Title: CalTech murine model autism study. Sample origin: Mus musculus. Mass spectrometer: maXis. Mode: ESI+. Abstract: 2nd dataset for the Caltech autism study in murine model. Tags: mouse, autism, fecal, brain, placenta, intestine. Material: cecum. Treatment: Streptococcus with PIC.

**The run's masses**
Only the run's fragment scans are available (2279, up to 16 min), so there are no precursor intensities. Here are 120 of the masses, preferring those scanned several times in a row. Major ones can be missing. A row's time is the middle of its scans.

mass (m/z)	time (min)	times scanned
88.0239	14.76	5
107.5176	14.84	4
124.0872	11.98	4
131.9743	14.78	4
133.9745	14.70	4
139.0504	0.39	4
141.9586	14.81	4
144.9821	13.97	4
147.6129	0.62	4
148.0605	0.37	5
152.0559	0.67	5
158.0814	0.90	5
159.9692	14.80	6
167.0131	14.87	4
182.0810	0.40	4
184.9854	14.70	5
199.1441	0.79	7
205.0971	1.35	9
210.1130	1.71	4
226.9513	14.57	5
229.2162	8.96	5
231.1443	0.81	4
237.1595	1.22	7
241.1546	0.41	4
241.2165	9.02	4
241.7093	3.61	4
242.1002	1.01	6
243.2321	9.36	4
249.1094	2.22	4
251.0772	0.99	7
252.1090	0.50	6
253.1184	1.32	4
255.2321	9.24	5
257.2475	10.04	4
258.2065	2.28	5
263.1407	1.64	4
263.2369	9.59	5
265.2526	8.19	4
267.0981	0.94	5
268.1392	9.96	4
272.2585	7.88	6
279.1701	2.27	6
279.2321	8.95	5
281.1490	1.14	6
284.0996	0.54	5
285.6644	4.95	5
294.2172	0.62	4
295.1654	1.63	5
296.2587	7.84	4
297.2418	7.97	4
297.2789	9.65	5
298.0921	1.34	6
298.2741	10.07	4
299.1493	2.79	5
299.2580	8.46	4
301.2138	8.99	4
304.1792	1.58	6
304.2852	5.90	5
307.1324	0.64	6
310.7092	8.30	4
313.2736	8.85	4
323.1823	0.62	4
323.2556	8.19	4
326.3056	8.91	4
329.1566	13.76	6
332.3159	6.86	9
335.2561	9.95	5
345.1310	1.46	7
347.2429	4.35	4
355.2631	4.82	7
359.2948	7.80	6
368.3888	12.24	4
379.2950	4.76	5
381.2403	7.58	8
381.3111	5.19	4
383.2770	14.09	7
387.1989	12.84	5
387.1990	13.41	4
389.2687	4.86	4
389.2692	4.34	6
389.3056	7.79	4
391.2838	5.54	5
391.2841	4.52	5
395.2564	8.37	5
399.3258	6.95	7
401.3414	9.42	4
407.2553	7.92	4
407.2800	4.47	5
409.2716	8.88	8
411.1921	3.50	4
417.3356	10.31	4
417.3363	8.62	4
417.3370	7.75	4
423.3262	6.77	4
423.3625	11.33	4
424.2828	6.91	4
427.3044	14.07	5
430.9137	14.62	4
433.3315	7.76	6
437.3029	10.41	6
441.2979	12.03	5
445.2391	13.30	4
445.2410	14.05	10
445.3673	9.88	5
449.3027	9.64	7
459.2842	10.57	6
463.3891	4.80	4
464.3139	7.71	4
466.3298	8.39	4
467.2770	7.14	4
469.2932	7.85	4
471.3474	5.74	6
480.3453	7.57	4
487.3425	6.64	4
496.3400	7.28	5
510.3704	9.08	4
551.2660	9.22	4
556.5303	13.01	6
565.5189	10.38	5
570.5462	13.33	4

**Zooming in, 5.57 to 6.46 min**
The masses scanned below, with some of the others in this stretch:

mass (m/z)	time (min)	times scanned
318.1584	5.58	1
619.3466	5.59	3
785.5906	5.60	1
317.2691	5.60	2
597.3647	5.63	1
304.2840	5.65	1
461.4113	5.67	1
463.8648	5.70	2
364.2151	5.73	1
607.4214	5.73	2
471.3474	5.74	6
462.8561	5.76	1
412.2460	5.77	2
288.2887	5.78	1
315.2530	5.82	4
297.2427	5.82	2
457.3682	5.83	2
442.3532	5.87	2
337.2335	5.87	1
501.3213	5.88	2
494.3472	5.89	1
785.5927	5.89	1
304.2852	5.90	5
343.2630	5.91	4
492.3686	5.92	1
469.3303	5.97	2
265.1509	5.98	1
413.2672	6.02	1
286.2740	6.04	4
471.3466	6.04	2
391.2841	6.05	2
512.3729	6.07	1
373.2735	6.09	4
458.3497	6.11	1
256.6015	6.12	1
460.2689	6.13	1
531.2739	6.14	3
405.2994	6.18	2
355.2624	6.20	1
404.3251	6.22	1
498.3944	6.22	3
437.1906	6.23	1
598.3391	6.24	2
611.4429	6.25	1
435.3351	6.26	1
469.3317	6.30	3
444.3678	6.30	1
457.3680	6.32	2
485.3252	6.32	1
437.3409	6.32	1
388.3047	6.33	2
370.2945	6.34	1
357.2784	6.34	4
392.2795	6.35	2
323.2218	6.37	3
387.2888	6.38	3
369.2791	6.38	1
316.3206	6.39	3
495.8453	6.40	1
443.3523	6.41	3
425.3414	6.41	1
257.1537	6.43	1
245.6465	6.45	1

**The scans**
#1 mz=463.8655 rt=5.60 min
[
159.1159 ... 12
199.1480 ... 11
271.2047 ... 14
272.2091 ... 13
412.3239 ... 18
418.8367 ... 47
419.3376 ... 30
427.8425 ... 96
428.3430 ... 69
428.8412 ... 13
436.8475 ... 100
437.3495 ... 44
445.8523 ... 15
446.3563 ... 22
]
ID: Losses from the precursor: 2 H2O to 427.8425.

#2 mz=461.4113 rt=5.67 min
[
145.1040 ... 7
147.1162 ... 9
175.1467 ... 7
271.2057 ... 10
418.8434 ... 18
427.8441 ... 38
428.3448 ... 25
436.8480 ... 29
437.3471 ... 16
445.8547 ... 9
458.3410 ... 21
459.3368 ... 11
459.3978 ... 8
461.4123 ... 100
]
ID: Unknown.

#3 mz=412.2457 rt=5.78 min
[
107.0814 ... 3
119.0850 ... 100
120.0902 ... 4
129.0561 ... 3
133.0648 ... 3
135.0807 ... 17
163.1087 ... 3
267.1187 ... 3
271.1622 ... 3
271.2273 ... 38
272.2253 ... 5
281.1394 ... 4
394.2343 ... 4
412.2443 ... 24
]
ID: Lipid: LPE 13:0 (C18H38NO7P, [M+H]+). The spectrum gives chain length, not branching or attachment site.
Peak assignments: 119.0850 = C9H11+; 135.0807 = C9H11O+; 271.2273 = C16H31O3+; 412.2443 = C18H39NO7P+ (precursor)

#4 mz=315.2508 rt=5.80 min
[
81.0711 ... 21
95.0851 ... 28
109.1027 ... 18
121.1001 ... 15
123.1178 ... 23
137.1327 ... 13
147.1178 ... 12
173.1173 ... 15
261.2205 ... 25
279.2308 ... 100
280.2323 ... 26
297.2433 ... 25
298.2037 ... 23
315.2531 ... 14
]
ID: Composition C18H35O4+; not identified further. Estimated probability 1.00.
Peak assignments: 81.0711 = C6H9+; 95.0851 = C7H11+; 121.1001 = C9H13+; 123.1178 = C9H15+; 137.1327 = C10H17+; 147.1178 = C11H15+; 173.1173 = C9H17O3+; 261.2205 = C18H29O+ (3 H2O lost); 279.2308 = C18H31O2+ (2 H2O lost); 297.2433 = C18H33O3+ (H2O lost); 315.2531 = C18H35O4+ (precursor)

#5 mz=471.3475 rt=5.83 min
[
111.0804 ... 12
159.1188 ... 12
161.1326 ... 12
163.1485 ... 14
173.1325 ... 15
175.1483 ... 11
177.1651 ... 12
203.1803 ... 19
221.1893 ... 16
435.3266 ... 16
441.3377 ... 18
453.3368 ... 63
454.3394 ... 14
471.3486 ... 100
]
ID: Ion C30H47O4+, likely [M+H]+ of C30H46O4; structure open. Estimated probability 0.90.
Peak assignments: 111.0804 = C7H11O+; 161.1326 = C12H17+; 163.1485 = C12H19+; 173.1325 = C13H17+; 175.1483 = C13H19+; 177.1651 = C13H21+; 203.1803 = C15H23+; 221.1893 = C15H25O+; 435.3266 = C30H43O2+ (2 H2O lost); 441.3377 = C29H45O3+ (CH2O lost); 453.3368 = C30H45O3+ (H2O lost); 471.3486 = C30H47O4+ (precursor)

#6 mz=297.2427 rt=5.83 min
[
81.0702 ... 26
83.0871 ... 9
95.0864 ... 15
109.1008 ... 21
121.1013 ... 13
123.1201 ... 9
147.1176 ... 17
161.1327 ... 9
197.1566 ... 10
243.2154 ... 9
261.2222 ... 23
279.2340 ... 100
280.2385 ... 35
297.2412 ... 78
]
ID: Composition C18H33O3+; not identified further. Estimated probability 1.00.
Peak assignments: 81.0702 = C6H9+; 95.0864 = C7H11+; 109.1008 = C8H13+; 121.1013 = C9H13+; 147.1176 = C11H15+; 161.1327 = C12H17+; 261.2222 = C18H29O+ (2 H2O lost); 279.2340 = C18H31O2+ (H2O lost); 297.2412 = C18H33O3+ (precursor)

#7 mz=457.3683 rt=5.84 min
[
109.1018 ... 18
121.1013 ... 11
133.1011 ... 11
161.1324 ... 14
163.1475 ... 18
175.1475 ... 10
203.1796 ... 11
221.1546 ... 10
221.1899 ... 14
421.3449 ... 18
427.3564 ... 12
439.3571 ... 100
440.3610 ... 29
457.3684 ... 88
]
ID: Composition C30H49O3+; not identified further. Estimated probability 1.00.
Peak assignments: 109.1018 = C8H13+; 121.1013 = C9H13+; 133.1011 = C10H13+; 161.1324 = C12H17+; 163.1475 = C12H19+; 175.1475 = C13H19+; 203.1796 = C15H23+; 221.1546 = C14H21O2+; 221.1899 = C15H25O+; 421.3449 = C30H45O+ (2 H2O lost); 427.3564 = C29H47O2+ (CH2O lost); 439.3571 = C30H47O2+ (H2O lost); 457.3684 = C30H49O3+ (precursor)

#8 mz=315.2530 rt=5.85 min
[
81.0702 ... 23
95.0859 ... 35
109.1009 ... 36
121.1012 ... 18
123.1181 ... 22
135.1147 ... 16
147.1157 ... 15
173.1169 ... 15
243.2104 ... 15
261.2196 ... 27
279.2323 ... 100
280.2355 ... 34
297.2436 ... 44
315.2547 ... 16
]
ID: Composition C18H35O4+; not identified further. Estimated probability 1.00.
Peak assignments: 81.0702 = C6H9+; 95.0859 = C7H11+; 109.1009 = C8H13+; 121.1012 = C9H13+; 123.1181 = C9H15+; 147.1157 = C11H15+; 173.1169 = C9H17O3+; 243.2104 = C18H27+; 261.2196 = C18H29O+ (3 H2O lost); 279.2323 = C18H31O2+ (2 H2O lost); 297.2436 = C18H33O3+ (H2O lost); 315.2547 = C18H35O4+ (precursor)

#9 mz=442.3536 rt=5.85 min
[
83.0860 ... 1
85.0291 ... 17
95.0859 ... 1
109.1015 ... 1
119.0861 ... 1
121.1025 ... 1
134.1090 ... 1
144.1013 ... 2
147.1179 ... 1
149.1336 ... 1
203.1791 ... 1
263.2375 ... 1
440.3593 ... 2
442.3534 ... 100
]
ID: [M+H]+ of CAR 18:1;O, C25H47NO5 (rule-based lipid annotation). The places of the oxygens and of any double bond are not determined.
Peak assignments: 83.0860 = C6H11+; 85.0291 = C4H5O2+; 95.0859 = C7H11+; 109.1015 = C8H13+; 119.0861 = C9H11+; 121.1025 = C9H13+; 144.1013 = C7H14NO2+; 147.1179 = C11H15+; 149.1336 = C11H17+; 203.1791 = C15H23+; 263.2375 = C18H31O+; 442.3534 = C25H48NO5+ (precursor)

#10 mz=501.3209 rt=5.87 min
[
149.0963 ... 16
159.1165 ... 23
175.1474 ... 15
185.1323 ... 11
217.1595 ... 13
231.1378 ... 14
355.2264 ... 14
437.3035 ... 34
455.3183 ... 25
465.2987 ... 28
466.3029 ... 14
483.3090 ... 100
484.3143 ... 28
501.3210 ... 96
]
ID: Composition C30H45O6+; not identified further. Estimated probability 1.00.
Peak assignments: 149.0963 = C10H13O+; 159.1165 = C12H15+; 175.1474 = C13H19+; 185.1323 = C14H17+; 217.1595 = C15H21O+; 231.1378 = C15H19O2+; 355.2264 = C23H31O3+; 437.3035 = C29H41O3+ (CH2O2 + H2O lost); 455.3183 = C29H43O4+ (CH2O2 lost); 465.2987 = C30H41O4+ (2 H2O lost); 483.3090 = C30H43O5+ (H2O lost); 501.3210 = C30H45O6+ (precursor)

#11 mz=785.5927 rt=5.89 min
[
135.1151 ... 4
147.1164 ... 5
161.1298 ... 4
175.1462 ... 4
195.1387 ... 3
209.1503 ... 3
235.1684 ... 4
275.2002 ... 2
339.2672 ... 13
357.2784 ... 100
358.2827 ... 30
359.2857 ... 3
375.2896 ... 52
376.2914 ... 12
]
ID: Composition C48H81O8+; not identified further. Estimated probability 1.00. Likely class: Steroids and steroid derivatives.
Peak assignments: 147.1164 = C11H15+; 339.2672 = C24H35O+; 357.2784 = C24H37O2+; 375.2896 = C24H39O3+

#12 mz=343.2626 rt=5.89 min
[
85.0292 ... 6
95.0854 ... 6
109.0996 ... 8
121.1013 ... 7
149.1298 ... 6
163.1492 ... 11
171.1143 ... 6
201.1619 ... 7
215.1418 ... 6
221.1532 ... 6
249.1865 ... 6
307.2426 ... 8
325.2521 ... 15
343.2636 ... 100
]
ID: Composition C23H35O2+; not identified further. Estimated probability 0.98. Likely class: Steroids and steroid derivatives.
Peak assignments: 85.0292 = C4H5O2+; 95.0854 = C7H11+; 121.1013 = C9H13+; 163.1492 = C12H19+; 215.1418 = C15H19O+; 221.1532 = C14H21O2+; 249.1865 = C16H25O2+ (C7H10 lost); 307.2426 = C23H31+ (2 H2O lost); 325.2521 = C23H33O+ (H2O lost); 343.2636 = C23H35O2+ (precursor)

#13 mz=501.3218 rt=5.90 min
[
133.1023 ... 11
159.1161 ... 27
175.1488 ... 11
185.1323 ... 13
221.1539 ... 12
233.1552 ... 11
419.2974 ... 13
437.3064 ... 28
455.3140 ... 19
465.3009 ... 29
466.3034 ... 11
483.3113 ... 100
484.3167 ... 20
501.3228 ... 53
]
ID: Composition C30H45O6+; not identified further. Estimated probability 1.00.
Peak assignments: 133.1023 = C10H13+; 159.1161 = C12H15+; 175.1488 = C13H19+; 185.1323 = C14H17+; 221.1539 = C14H21O2+; 233.1552 = C15H21O2+; 419.2974 = C29H39O2+; 437.3064 = C29H41O3+ (CH2O2 + H2O lost); 455.3140 = C29H43O4+ (CH2O2 lost); 465.3009 = C30H41O4+ (2 H2O lost); 483.3113 = C30H43O5+ (H2O lost); 501.3228 = C30H45O6+ (precursor)

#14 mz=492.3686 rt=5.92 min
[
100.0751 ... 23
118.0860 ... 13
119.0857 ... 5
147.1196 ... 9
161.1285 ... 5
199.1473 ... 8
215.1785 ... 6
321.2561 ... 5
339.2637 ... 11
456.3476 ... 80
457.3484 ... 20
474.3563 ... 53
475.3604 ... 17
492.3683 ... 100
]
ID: Ion C29H50NO5+, likely [M+H]+ of C29H49NO5; structure open. Estimated probability 0.82.
Chance of each structure for C29H49NO5 [M+H]+: CC(CCC(=O)NCCCCC(=O)O)C1CCC2C3CC(O)C4CC(O)CCC4(C)C3CCC12C (in silico) 6%; Val-UDCA, CC(C)C(NC(=O)CCC(C)C1CCC2C3C(O)CC4CC(O)CCC4(C)C3CCC12C)C(=O)O 4%; not listed 90%
Peak assignments: 100.0751 = C5H10NO+; 118.0860 = C5H12NO2+; 119.0857 = C9H11+; 199.1473 = C15H19+; 215.1785 = C16H23+; 456.3476 = C29H46NO3+ (2 H2O lost); 474.3563 = C29H48NO4+ (H2O lost); 492.3683 = C29H50NO5+ (precursor)

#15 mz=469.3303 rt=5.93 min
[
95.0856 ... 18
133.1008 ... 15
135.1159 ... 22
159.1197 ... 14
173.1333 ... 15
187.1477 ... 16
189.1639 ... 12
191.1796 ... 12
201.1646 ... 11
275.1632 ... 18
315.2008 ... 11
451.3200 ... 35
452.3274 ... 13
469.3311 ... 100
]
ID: Composition C30H45O4+; not identified further. Estimated probability 1.00.
Peak assignments: 95.0856 = C7H11+; 133.1008 = C10H13+; 135.1159 = C10H15+; 173.1333 = C13H17+; 187.1477 = C14H19+; 189.1639 = C14H21+; 191.1796 = C14H23+; 201.1646 = C15H21+; 275.1632 = C17H23O3+; 451.3200 = C30H43O3+ (H2O lost); 469.3311 = C30H45O4+ (precursor)

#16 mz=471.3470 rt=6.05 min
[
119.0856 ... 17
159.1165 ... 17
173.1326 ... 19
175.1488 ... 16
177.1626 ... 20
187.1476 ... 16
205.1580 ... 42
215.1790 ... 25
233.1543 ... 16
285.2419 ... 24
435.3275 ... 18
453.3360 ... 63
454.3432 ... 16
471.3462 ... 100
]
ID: Composition C30H47O4+; not identified further. Estimated probability 1.00.
Peak assignments: 119.0856 = C9H11+; 159.1165 = C12H15+; 173.1326 = C13H17+; 175.1488 = C13H19+; 177.1626 = C13H21+; 187.1476 = C14H19+; 205.1580 = C14H21O+; 215.1790 = C16H23+; 233.1543 = C15H21O2+; 285.2419 = C17H33O3+; 435.3275 = C30H43O2+ (2 H2O lost); 453.3360 = C30H45O3+ (H2O lost); 471.3462 = C30H47O4+ (precursor)

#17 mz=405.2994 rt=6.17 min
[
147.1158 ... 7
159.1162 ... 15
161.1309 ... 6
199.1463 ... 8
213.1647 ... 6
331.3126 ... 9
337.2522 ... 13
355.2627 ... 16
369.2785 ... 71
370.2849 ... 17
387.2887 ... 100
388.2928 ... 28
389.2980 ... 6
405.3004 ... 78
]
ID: Ion C25H41O4+, likely [M+H]+ of C25H40O4; structure open. Estimated probability 0.95.
Peak assignments: 147.1158 = C11H15+; 159.1162 = C12H15+; 213.1647 = C16H21+; 337.2522 = C24H33O+; 355.2627 = C24H35O2+; 369.2785 = C25H37O2+ (2 H2O lost); 387.2887 = C25H39O3+ (H2O lost); 405.3004 = C25H41O4+ (precursor)

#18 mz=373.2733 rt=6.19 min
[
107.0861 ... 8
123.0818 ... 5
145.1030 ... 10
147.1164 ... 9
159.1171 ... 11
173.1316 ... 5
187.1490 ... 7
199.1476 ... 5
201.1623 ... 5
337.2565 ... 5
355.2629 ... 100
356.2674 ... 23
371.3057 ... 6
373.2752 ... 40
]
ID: Composition C24H37O3+; not identified further. Estimated probability 0.99. Likely class: Steroids and steroid derivatives.
Peak assignments: 107.0861 = C8H11+; 147.1164 = C11H15+; 159.1171 = C12H15+; 173.1316 = C13H17+; 187.1490 = C14H19+; 199.1476 = C15H19+; 201.1623 = C15H21+; 355.2629 = C24H35O2+ (H2O lost); 373.2752 = C24H37O3+ (precursor)

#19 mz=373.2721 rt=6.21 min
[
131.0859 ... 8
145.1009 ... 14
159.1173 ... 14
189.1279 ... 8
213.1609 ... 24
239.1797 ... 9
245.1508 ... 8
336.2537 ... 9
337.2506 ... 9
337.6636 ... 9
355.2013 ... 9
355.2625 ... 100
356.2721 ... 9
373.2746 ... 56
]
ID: Composition C24H37O3+; not identified further. Estimated probability 0.97. Likely class: Steroids and steroid derivatives.
Peak assignments: 131.0859 = C10H11+; 145.1009 = C11H13+; 159.1173 = C12H15+; 189.1279 = C13H17O+; 239.1797 = C18H23+; 337.2506 = C24H33O+ (2 H2O lost); 355.2625 = C24H35O2+ (H2O lost); 373.2746 = C24H37O3+ (precursor)

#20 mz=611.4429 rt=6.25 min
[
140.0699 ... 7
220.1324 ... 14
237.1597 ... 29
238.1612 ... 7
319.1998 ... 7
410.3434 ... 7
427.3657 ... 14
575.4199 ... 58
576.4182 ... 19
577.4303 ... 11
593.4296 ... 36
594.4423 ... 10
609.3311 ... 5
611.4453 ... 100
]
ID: Tentative composition C37H59N2O5+. Estimated probability 0.60.
Peak assignments: 140.0699 = C7H10NO2+; 220.1324 = C13H18NO2+; 237.1597 = C13H21N2O2+; 319.1998 = C18H27N2O3+; 410.3434 = C28H44NO+; 575.4199 = C37H55N2O3+ (2 H2O lost); 593.4296 = C37H57N2O4+ (H2O lost); 611.4453 = C37H59N2O5+ (precursor)

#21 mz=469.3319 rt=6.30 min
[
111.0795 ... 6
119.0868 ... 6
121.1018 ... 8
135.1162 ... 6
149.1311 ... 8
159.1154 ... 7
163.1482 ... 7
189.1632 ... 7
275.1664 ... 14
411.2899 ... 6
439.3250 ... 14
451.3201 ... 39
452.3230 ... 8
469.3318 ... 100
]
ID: Composition C30H45O4+; not identified further. Estimated probability 1.00.
Peak assignments: 111.0795 = C7H11O+; 119.0868 = C9H11+; 121.1018 = C9H13+; 135.1162 = C10H15+; 163.1482 = C12H19+; 189.1632 = C14H21+; 275.1664 = C17H23O3+; 411.2899 = C27H39O3+ (C3H6O lost); 451.3201 = C30H43O3+ (H2O lost); 469.3318 = C30H45O4+ (precursor)

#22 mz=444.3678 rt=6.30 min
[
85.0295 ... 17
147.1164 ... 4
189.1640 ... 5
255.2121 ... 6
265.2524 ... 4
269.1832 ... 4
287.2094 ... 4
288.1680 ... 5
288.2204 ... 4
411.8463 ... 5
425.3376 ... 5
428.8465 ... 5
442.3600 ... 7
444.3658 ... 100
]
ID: Lipid: CAR 18:0;O (C25H49NO5, [M+H]+). The places of the oxygens and of any double bond are not determined.
Peak assignments: 85.0295 = C4H5O2+; 147.1164 = C11H15+; 189.1640 = C14H21+; 265.2524 = C18H33O+; 444.3658 = C25H50NO5+ (precursor)

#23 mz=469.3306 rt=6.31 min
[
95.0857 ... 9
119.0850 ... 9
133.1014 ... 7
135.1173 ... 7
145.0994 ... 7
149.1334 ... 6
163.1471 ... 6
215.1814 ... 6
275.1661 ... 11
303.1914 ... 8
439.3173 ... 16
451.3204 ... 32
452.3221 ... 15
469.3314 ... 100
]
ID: Composition C30H45O4+; not identified further. Estimated probability 0.99.
Peak assignments: 95.0857 = C7H11+; 119.0850 = C9H11+; 133.1014 = C10H13+; 135.1173 = C10H15+; 149.1334 = C11H17+; 163.1471 = C12H19+; 275.1661 = C17H23O3+; 439.3173 = C29H43O3+ (CH2O lost); 451.3204 = C30H43O3+ (H2O lost); 469.3314 = C30H45O4+ (precursor)

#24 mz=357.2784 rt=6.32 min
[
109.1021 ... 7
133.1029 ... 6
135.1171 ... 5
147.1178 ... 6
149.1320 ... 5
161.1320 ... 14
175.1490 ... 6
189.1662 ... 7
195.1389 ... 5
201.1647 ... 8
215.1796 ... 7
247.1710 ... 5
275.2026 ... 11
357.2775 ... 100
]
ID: Composition C24H37O2+; not identified further. Estimated probability 0.99.
Peak assignments: 109.1021 = C8H13+; 135.1171 = C10H15+; 147.1178 = C11H15+; 149.1320 = C11H17+; 161.1320 = C12H17+; 175.1490 = C13H19+; 195.1389 = C12H19O2+; 201.1647 = C15H21+; 215.1796 = C16H23+; 247.1710 = C16H23O2+; 275.2026 = C18H27O2+ (C6H10 lost); 357.2775 = C24H37O2+ (precursor)

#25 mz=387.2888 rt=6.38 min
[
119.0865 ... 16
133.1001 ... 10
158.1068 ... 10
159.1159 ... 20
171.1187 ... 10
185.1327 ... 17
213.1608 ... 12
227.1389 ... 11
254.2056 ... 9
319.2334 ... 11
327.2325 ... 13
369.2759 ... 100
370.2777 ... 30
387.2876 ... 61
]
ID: Composition C25H39O3+; not identified further. Estimated probability 1.00. Likely class: Steroids and steroid derivatives.
Peak assignments: 119.0865 = C9H11+; 133.1001 = C10H13+; 159.1159 = C12H15+; 185.1327 = C14H17+; 327.2325 = C22H31O2+ (C3H8O lost); 369.2759 = C25H37O2+ (H2O lost); 387.2876 = C25H39O3+ (precursor)

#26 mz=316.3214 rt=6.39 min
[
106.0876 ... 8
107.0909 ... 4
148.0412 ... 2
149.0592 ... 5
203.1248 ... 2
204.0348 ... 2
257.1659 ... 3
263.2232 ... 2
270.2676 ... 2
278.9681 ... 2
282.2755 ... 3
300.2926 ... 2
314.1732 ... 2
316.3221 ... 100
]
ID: Composition C19H42NO2+; not identified further. This scan alone may not settle the call.

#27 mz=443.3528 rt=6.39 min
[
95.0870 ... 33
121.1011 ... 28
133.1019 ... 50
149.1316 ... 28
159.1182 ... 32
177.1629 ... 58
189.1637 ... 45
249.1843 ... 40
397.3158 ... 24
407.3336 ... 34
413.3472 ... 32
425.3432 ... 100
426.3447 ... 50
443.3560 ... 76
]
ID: Composition C29H47O3+; not identified further. Estimated probability 1.00.
Peak assignments: 121.1011 = C9H13+; 133.1019 = C10H13+; 149.1316 = C11H17+; 159.1182 = C12H15+; 177.1629 = C13H21+; 189.1637 = C14H21+; 249.1843 = C16H25O2+; 407.3336 = C29H43O+ (2 H2O lost); 425.3432 = C29H45O2+ (H2O lost); 443.3560 = C29H47O3+ (precursor)

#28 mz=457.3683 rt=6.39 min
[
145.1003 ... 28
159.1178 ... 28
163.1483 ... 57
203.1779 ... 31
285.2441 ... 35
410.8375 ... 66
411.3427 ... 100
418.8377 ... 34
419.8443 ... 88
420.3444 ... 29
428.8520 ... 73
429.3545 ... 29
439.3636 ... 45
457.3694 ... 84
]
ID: Composition C30H49O3+; not identified further. Much of the strong signal is not assigned to this ion.

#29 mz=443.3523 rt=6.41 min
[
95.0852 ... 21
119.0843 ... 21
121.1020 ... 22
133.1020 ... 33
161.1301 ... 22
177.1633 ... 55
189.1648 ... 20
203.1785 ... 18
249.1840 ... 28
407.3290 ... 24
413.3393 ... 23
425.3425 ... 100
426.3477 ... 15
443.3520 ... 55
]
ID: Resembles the [M+H-H2O]+ spectrum of ChenoDeoxyCholic acid (CC(CCC(=O)O)C1CCC2C3C(O)CC4CC(O)CCC4(C)C3CCC12C, m/z 375.2894); the precursor differs by +C5H8. Ion formula C29H47O3+. The link is tentative.
Peak assignments: 95.0852 = C7H11+; 119.0843 = C9H11+; 121.1020 = C9H13+; 133.1020 = C10H13+; 177.1633 = C13H21+; 189.1648 = C14H21+; 203.1785 = C15H23+; 249.1840 = C16H25O2+; 407.3290 = C29H43O+ (2 H2O lost); 425.3425 = C29H45O2+ (H2O lost); 443.3520 = C29H47O3+ (precursor)

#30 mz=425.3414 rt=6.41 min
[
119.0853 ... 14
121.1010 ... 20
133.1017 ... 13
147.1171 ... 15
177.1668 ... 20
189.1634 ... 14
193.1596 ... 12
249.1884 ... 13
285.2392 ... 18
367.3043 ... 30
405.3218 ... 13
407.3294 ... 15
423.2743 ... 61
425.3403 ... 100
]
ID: Tentative composition C29H45O2+.

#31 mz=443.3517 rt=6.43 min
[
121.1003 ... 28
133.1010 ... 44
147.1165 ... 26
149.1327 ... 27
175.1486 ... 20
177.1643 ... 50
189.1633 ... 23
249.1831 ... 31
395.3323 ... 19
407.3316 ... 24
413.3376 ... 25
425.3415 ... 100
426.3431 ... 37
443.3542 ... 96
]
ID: Composition C29H47O3+; not identified further. Estimated probability 1.00.
Peak assignments: 121.1003 = C9H13+; 133.1010 = C10H13+; 147.1165 = C11H15+; 149.1327 = C11H17+; 175.1486 = C13H19+; 177.1643 = C13H21+; 189.1633 = C14H21+; 249.1831 = C16H25O2+; 395.3323 = C28H43O+ (CH4O2 lost); 407.3316 = C29H43O+ (2 H2O lost); 425.3415 = C29H45O2+ (H2O lost); 443.3542 = C29H47O3+ (precursor)

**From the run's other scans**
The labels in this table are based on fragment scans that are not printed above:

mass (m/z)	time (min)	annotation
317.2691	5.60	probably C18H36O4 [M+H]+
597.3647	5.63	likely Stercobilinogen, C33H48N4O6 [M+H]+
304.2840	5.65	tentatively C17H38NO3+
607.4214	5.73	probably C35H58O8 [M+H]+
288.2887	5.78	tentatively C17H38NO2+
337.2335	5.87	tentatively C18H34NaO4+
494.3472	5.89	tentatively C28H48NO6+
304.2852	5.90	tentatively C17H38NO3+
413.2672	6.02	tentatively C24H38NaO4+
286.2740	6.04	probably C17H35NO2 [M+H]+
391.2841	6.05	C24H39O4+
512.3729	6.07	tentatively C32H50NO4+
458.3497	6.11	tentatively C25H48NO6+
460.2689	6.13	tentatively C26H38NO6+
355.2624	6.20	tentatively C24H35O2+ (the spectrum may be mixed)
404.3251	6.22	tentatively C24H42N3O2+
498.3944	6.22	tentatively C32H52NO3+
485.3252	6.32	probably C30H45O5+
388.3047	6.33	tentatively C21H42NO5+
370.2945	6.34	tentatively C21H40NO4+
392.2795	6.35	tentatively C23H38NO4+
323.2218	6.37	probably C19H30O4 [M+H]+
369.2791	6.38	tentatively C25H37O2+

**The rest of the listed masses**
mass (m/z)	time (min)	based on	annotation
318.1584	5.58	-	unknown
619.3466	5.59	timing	probably [M+Na]+ of the molecule that gives 597.3647 (likely Stercobilinogen)
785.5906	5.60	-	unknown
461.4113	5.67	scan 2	unknown
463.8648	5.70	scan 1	unknown
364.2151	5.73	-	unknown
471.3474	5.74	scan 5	probably C30H46O4 [M+H]+
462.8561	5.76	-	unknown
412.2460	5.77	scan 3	LPE 13:0, C18H38NO7P [M+H]+
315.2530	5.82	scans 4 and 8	C18H35O4+
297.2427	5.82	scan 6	C18H33O3+
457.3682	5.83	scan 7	C30H49O3+
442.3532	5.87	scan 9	CAR 18:1;O, C25H47NO5 [M+H]+
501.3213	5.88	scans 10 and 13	C30H45O6+
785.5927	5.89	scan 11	C48H81O8+
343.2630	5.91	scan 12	C23H35O2+
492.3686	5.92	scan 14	probably C29H49NO5 [M+H]+
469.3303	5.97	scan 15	C30H45O4+
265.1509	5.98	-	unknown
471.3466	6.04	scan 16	C30H47O4+
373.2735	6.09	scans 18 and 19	C24H37O3+
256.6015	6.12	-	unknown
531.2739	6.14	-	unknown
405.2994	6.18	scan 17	probably C25H40O4 [M+H]+
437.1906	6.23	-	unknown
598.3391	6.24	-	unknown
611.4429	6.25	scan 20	tentatively C37H59N2O5+
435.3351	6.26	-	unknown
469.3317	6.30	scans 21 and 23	C30H45O4+
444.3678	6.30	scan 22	CAR 18:0;O, C25H49NO5 [M+H]+
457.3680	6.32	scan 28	probably C30H49O3+ (the spectrum may be mixed)
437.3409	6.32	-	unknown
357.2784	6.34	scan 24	C24H37O2+
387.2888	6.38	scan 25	C25H39O3+
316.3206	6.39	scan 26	probably C19H42NO2+
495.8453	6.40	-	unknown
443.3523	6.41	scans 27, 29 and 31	C29H47O3+
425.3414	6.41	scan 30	tentatively C29H45O2+
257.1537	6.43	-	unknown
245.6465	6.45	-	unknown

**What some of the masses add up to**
- At 5.63 min, 2 masses probably come from one molecule, likely Stercobilinogen (C33H48N4O6): 597.3647 [M+H]+ and 619.3466 [M+Na]+.